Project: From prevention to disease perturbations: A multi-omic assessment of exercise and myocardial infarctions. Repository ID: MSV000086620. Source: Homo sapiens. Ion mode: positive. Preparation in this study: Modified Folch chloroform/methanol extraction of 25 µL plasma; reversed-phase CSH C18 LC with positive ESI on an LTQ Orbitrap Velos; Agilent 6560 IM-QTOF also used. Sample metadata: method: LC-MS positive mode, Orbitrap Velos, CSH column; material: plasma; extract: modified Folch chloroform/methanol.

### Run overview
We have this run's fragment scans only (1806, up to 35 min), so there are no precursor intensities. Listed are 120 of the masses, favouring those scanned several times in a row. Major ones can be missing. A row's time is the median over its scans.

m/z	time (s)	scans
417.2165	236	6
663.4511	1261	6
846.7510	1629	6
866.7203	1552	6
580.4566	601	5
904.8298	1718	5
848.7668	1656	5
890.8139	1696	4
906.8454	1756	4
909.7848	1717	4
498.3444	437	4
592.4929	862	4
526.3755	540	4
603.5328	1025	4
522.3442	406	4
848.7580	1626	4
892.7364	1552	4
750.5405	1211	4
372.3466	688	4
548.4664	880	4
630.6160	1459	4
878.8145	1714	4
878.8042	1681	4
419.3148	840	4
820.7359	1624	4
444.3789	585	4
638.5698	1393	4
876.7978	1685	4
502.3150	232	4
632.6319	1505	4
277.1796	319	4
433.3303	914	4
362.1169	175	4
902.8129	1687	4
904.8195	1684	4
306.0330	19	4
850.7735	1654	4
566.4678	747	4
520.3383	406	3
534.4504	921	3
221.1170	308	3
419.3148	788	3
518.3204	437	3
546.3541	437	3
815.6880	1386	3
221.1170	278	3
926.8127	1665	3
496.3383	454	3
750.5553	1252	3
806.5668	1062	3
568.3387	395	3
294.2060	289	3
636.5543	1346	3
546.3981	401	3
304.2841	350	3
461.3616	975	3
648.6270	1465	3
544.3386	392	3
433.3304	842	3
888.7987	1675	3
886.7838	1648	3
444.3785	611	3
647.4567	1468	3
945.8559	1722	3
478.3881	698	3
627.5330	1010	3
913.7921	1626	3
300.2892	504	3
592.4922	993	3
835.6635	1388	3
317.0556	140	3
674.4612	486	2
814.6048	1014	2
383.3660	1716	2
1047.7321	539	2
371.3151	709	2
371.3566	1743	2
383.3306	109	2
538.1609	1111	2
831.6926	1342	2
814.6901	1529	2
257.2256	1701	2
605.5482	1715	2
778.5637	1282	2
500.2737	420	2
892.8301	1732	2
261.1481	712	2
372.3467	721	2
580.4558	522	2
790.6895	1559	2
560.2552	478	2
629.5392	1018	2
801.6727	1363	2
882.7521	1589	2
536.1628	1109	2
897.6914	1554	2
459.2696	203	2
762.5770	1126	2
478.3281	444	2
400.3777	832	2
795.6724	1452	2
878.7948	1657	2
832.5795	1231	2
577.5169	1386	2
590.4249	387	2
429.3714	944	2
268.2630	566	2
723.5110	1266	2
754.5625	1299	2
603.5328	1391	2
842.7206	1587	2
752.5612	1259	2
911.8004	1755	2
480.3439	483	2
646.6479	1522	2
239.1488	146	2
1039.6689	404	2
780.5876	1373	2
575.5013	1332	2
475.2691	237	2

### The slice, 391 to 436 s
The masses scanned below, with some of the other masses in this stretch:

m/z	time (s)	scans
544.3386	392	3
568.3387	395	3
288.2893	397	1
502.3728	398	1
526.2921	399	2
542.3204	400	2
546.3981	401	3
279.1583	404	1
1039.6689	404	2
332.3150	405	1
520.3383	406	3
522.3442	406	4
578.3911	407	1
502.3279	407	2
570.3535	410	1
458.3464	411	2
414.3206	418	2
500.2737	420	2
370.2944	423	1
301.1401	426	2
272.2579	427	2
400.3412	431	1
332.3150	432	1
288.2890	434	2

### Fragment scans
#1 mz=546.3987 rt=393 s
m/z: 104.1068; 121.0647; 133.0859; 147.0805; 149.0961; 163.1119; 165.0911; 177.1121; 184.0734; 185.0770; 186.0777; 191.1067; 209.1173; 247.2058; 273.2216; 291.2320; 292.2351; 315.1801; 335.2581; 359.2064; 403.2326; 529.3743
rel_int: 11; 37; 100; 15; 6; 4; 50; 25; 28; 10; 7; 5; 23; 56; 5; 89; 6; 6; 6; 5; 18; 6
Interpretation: Tentatively CCCCCCCCCc1ccc(OCCOCCOCCOCCOCCOCCOCCO)cc1 or a related isomer (C29H52O8, [M+NH4]+).
Peaks: 529.3743: C29H53O8+ (NH3 lost); 403.2326: C20H35O8+; 359.2064: C18H31O7+; 315.1801: C16H27O6+; 291.2320: C19H31O2+; 273.2216: C19H29O+; 247.2058: C17H27O+; 209.1173: C12H17O3+; 191.1067: C12H15O2+; 165.0911: C10H13O2+; 163.1119: C11H15O+; 149.0961: C10H13O+; 147.0805: C10H11O+; 121.0647: C8H9O+
Ranked candidates for C29H52O8 [M+NH4]+: CCCCCCCCCc1ccc(OCCOCCOCCOCCOCCOCCOCCO)cc1: 21%; CCCCCCC(C)(C)c1ccc(OCCOCCOCCOCCOCCOCCOCCO)cc1: 17%; not listed: 62%

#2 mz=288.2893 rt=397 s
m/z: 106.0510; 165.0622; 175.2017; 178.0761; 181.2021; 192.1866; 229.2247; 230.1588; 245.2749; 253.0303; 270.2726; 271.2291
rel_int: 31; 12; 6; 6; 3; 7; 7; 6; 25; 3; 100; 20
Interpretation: Ion formula probably C17H38NO2+. This scan alone may not settle the call.

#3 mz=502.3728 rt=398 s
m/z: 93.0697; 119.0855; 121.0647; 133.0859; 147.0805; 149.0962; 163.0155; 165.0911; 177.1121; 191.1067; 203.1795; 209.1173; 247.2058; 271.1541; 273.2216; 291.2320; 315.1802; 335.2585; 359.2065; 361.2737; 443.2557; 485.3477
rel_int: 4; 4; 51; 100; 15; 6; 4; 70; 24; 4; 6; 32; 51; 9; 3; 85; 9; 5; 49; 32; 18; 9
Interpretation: Tentatively CCCCCCCCCc1ccc(OCCOCCOCCOCCOCCOCCO)cc1 or a related isomer (C27H48O7, [M+NH4]+).
Peaks: 485.3477: C27H49O7+ (NH3 lost); 359.2065: C18H31O7+; 315.1802: C16H27O6+; 271.1541: C14H23O5+; 247.2058: C17H27O+; 209.1173: C12H17O3+; 203.1795: C15H23+; 165.0911: C10H13O2+; 149.0962: C10H13O+; 147.0805: C10H11O+; 121.0647: C8H9O+; 119.0855: C9H11+; 93.0697: C7H9+
Ranked candidates for C27H48O7 [M+NH4]+: CCCCCCCCCc1ccc(OCCOCCOCCOCCOCCOCCO)cc1: 37%; CCCCCCC(C)(C)c1ccc(OCCOCCOCCOCCOCCOCCO)cc1: 29%; CCC(C)CCC(CC)c1ccc(OCCOCCOCCOCCOCCOCCO)cc1: 4%; not listed: 30%

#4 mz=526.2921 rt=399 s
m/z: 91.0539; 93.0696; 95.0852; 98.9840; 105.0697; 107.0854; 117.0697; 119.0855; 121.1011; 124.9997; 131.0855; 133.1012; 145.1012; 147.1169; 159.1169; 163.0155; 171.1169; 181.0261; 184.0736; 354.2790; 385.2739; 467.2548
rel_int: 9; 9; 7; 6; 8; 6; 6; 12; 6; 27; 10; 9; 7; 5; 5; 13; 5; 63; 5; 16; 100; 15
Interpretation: The ion is C27H45NO7P+. Class: Glycerophospholipids.
Peaks: 467.2548: C25H40O6P+ (C2H5NO lost); 385.2739: C25H37O3+; 354.2790: C24H36NO+; 184.0736: C5H15NO4P+; 181.0261: C5H10O5P+; 171.1169: C13H15+; 163.0155: C5H8O4P+; 159.1169: C12H15+; 147.1169: C11H15+; 145.1012: C11H13+; 133.1012: C10H13+; 131.0855: C10H11+; 124.9997: C2H6O4P+; 121.1011: C9H13+; 119.0855: C9H11+; 117.0697: C9H9+; 107.0854: C8H11+; 105.0697: C8H9+; 98.9840: H4O4P+; 95.0852: C7H11+; 93.0696: C7H9+; 91.0539: C7H7+

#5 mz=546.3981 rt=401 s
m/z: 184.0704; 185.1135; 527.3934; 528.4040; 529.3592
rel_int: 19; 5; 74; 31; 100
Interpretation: The ion is C29H56NO8+. This scan alone may not settle the call. Some main peaks are unassigned, so the spectrum may be mixed.

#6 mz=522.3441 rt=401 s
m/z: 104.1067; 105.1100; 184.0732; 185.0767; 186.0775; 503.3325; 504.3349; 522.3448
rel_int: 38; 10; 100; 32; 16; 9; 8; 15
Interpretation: A weak lead: LPC 18:2, C26H50NO7P, [M+H]+. The selected precursor is its M+2 isotope peak.

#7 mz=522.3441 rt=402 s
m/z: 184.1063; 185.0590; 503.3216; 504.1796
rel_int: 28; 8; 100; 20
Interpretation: Ion formula probably C26H51NO7P+. The selected precursor is its M+2 isotope peak.

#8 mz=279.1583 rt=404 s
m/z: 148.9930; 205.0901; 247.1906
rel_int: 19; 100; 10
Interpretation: Ion formula probably C16H23O4+. Some main peaks are unassigned, so the spectrum may be mixed.

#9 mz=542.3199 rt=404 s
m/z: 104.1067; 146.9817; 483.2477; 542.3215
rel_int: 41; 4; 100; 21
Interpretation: Ion C26H50NNaO7P+, likely [M+Na]+ of C26H50NO7P; structure open. Class: Glycerophospholipids.
Peaks: 542.3215: precursor; 483.2477: C23H41NaO7P+ (C3H9N lost); 146.9817: C2H5NaO4P+; 104.1067: C5H14NO+

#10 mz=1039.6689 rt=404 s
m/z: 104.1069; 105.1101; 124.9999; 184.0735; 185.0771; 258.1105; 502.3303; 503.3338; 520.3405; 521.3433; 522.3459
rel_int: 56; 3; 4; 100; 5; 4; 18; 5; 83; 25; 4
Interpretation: Elutes with scan 9, and the two masses fit one molecule, C26H50NO7P, as [M+Na]+ there and [2M+H]+ here. That would make the ion C52H101N2O14P2+.
Peaks: 184.0735: C5H15NO4P+; 104.1069: C5H14NO+

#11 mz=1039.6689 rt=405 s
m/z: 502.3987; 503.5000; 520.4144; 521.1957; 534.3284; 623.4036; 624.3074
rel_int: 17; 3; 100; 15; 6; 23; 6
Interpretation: Comes out with scan 9, and together they fit one molecule, C26H50NO7P, as [M+Na]+ there and [2M+H]+ here. That would make the ion C52H101N2O14P2+.

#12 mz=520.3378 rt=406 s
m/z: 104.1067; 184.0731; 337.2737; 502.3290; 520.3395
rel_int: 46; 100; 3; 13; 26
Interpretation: Level 3: LPC 18:2 | C26H50NO7P | [M+H]+. Double-bond position and branching are not determined.
Peaks: 520.3395: precursor; 502.3290: C26H49NO6P+ (H2O lost); 184.0731: C5H15NO4P+; 104.1067: C5H14NO+

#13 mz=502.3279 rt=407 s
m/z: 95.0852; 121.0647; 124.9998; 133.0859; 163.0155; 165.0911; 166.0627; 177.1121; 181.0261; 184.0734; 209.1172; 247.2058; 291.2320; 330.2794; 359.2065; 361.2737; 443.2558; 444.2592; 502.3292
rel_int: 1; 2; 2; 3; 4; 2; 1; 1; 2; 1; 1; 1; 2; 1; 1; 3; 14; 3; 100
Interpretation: Ion formula probably C26H49NO6P+.
Peaks: 502.3292: precursor; 443.2558: C23H40O6P+ (C3H9N lost); 361.2737: C23H37O3+; 330.2794: C22H36NO+; 291.2320: C19H31O2+; 247.2058: C17H27O+; 209.1172: C12H17O3+; 184.0734: C5H15NO4P+; 181.0261: C5H10O5P+; 166.0627: C5H13NO3P+; 165.0911: C10H13O2+; 163.0155: C5H8O4P+; 124.9998: C2H6O4P+; 121.0647: C8H9O+; 95.0852: C7H11+

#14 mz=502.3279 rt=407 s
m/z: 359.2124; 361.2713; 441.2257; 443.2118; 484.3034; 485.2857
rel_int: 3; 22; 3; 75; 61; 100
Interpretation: Ion formula probably C26H49NO6P+. This scan alone may not settle the call.

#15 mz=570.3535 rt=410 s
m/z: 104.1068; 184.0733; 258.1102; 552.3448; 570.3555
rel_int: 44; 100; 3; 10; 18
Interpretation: Level 3: LPC 22:5 | C30H52NO7P | [M+H]+.
Peaks: 570.3555: precursor; 552.3448: C30H51NO6P+ (H2O lost); 184.0733: C5H15NO4P+; 104.1068: C5H14NO+

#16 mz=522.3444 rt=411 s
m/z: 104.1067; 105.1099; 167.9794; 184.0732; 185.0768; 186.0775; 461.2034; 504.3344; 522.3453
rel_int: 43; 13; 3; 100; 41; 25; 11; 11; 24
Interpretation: Mass differences fit H2O to 504.3344. Low-mass fragments fit 104.1067 C5H14NO+.

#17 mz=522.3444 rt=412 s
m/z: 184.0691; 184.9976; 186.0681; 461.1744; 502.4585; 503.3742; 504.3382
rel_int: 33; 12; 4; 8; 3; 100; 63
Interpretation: Ion formula probably C26H51NO7P+. The selected precursor is its M+2 isotope peak.

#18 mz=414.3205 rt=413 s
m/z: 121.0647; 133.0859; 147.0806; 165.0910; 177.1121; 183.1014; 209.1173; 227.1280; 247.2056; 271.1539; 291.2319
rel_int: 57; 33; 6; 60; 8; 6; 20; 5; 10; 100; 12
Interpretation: Ion C23H44NO5+, likely [M+NH4]+ of C23H40O5; structure open.
Peaks: 271.1539: C14H23O5+; 227.1280: C12H19O4+; 209.1173: C12H17O3+; 183.1014: C10H15O3+; 165.0910: C10H13O2+; 147.0806: C10H11O+; 121.0647: C8H9O+

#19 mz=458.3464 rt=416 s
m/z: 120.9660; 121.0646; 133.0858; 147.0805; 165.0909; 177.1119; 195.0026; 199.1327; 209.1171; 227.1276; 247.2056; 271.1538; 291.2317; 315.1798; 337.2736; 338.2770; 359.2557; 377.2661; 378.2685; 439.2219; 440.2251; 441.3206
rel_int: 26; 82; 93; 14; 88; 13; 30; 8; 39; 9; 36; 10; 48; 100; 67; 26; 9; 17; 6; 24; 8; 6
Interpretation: Ion C25H48NO6+, likely [M+NH4]+ of C25H44O6; structure open. Class: Benzene and substituted derivatives.
Peaks: 441.3206: C25H45O6+ (NH3 lost); 337.2736: C21H37O3+; 315.1798: C16H27O6+; 271.1538: C14H23O5+; 247.2056: C17H27O+; 227.1276: C12H19O4+; 209.1171: C12H17O3+; 199.1327: C11H19O3+; 165.0909: C10H13O2+; 147.0805: C10H11O+; 121.0646: C8H9O+
Ranked candidates for C25H44O6 [M+NH4]+: CCCCCCC(C)(C)c1ccc(OCCOCCOCCOCCOCCO)cc1: 43%; CCCCCCCCCc1ccc(OCCOCCOCCOCCOCCO)cc1: 11%; CCCCCC(C)(CC)c1ccc(OCCOCCOCCOCCOCCO)cc1: 4%; CCC(C)CCC(CC)c1ccc(OCCOCCOCCOCCOCCO)cc1: 4%; not listed: 38%

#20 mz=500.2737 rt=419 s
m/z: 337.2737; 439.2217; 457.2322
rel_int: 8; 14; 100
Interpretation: A weak lead: LPE 18:2, C23H44NO7P, [M+Na]+.
Peaks: 457.2322: C21H39NaO7P+ (C2H5N lost); 439.2217: C21H37NaO6P+ (C2H7NO lost); 337.2737: C21H37O3+

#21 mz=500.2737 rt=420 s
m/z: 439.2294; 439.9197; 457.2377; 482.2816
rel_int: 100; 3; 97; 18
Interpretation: The ion is C23H44NNaO7P+. This scan alone may not settle the call. Some main peaks are unassigned, so the spectrum may be mixed.

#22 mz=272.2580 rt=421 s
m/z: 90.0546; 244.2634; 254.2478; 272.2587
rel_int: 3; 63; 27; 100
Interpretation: Ion C16H34NO2+, likely [M+H]+ of C16H33NO2; structure open.
Peaks: 272.2587: precursor; 254.2478: C16H32NO+ (H2O lost); 244.2634: C15H34NO+ (CO lost); 90.0546: C3H8NO2+

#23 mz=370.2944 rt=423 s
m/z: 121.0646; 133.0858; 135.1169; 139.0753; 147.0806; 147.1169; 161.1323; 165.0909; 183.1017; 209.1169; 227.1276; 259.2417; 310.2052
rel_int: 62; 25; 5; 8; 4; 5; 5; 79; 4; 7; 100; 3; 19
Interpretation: Ion C21H40NO4+, likely [M+NH4]+ of C21H36O4; structure open.
Peaks: 227.1276: C12H19O4+; 183.1017: C10H15O3+; 165.0909: C10H13O2+; 161.1323: C12H17+; 147.1169: C11H15+; 147.0806: C10H11O+; 139.0753: C8H11O2+; 135.1169: C10H15+; 121.0646: C8H9O+

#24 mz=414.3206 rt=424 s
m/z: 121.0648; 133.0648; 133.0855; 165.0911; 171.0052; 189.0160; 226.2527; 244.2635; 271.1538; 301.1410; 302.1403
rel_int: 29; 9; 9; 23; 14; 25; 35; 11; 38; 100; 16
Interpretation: The ion is C23H44NO5+. This scan alone may not settle the call.

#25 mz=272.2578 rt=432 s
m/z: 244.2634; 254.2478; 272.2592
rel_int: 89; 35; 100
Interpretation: Ion C16H34NO2+, likely [M+H]+ of C16H33NO2; structure open.
Peaks: 272.2592: precursor; 254.2478: C16H32NO+ (H2O lost); 244.2634: C15H34NO+ (CO lost)

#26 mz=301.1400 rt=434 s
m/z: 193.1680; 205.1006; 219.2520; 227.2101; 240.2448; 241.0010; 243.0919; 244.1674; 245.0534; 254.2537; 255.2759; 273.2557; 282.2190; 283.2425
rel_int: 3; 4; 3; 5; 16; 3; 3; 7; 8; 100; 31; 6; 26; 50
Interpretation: Ion formula probably C16H22NaO4+. This scan alone may not settle the call.

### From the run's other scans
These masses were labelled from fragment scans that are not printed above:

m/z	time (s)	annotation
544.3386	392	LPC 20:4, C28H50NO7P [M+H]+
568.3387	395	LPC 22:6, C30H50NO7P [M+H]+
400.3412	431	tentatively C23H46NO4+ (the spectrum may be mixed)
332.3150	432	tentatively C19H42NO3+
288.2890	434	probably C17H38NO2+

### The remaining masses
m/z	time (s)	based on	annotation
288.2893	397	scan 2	tentatively C17H38NO2+
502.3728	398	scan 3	tentatively CCCCCCCCCc1ccc(OCCOCCOCCOCCOCCOCCO)cc1 or an isomer, C27H48O7 [M+NH4]+, usually a lab contaminant
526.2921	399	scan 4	C27H45NO7P+
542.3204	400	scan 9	probably C26H50NO7P [M+Na]+
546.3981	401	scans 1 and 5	tentatively CCCCCCCCCc1ccc(OCCOCCOCCOCCOCCOCCOCCO)cc1 or an isomer, C29H52O8 [M+NH4]+, usually a lab contaminant
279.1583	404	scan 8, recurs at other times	tentatively C16H23O4+ (the spectrum may be mixed) (perhaps background, or a peak's tail)
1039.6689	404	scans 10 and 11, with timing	probably [2M+H]+ of the molecule that gives 520.3383 (LPC 18:2)
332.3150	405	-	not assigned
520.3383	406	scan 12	LPC 18:2, C26H50NO7P [M+H]+
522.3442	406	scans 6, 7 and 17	perhaps an isotope peak of C26H51NO7P+
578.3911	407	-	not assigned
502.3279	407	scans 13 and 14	tentatively C26H49NO6P+
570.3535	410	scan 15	LPC 22:5, C30H52NO7P [M+H]+
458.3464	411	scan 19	probably C25H44O6 [M+NH4]+, in a PEG-type series, so probably a contaminant
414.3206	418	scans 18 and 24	probably C23H40O5 [M+NH4]+, in a PEG-type series, so probably a contaminant
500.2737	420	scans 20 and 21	tentatively LPE 18:2, C23H44NO7P [M+Na]+
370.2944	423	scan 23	probably C21H36O4 [M+NH4]+, in a PEG-type series, so probably a contaminant
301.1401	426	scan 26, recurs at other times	tentatively C16H22NaO4+ (perhaps background, or a peak's tail)
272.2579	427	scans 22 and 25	probably C16H33NO2 [M+H]+

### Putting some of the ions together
- At 406 s, 2 masses probably come from one molecule, LPC 18:2 (C26H50NO7P): 520.3383 [M+H]+ and 1039.6689 [2M+H]+.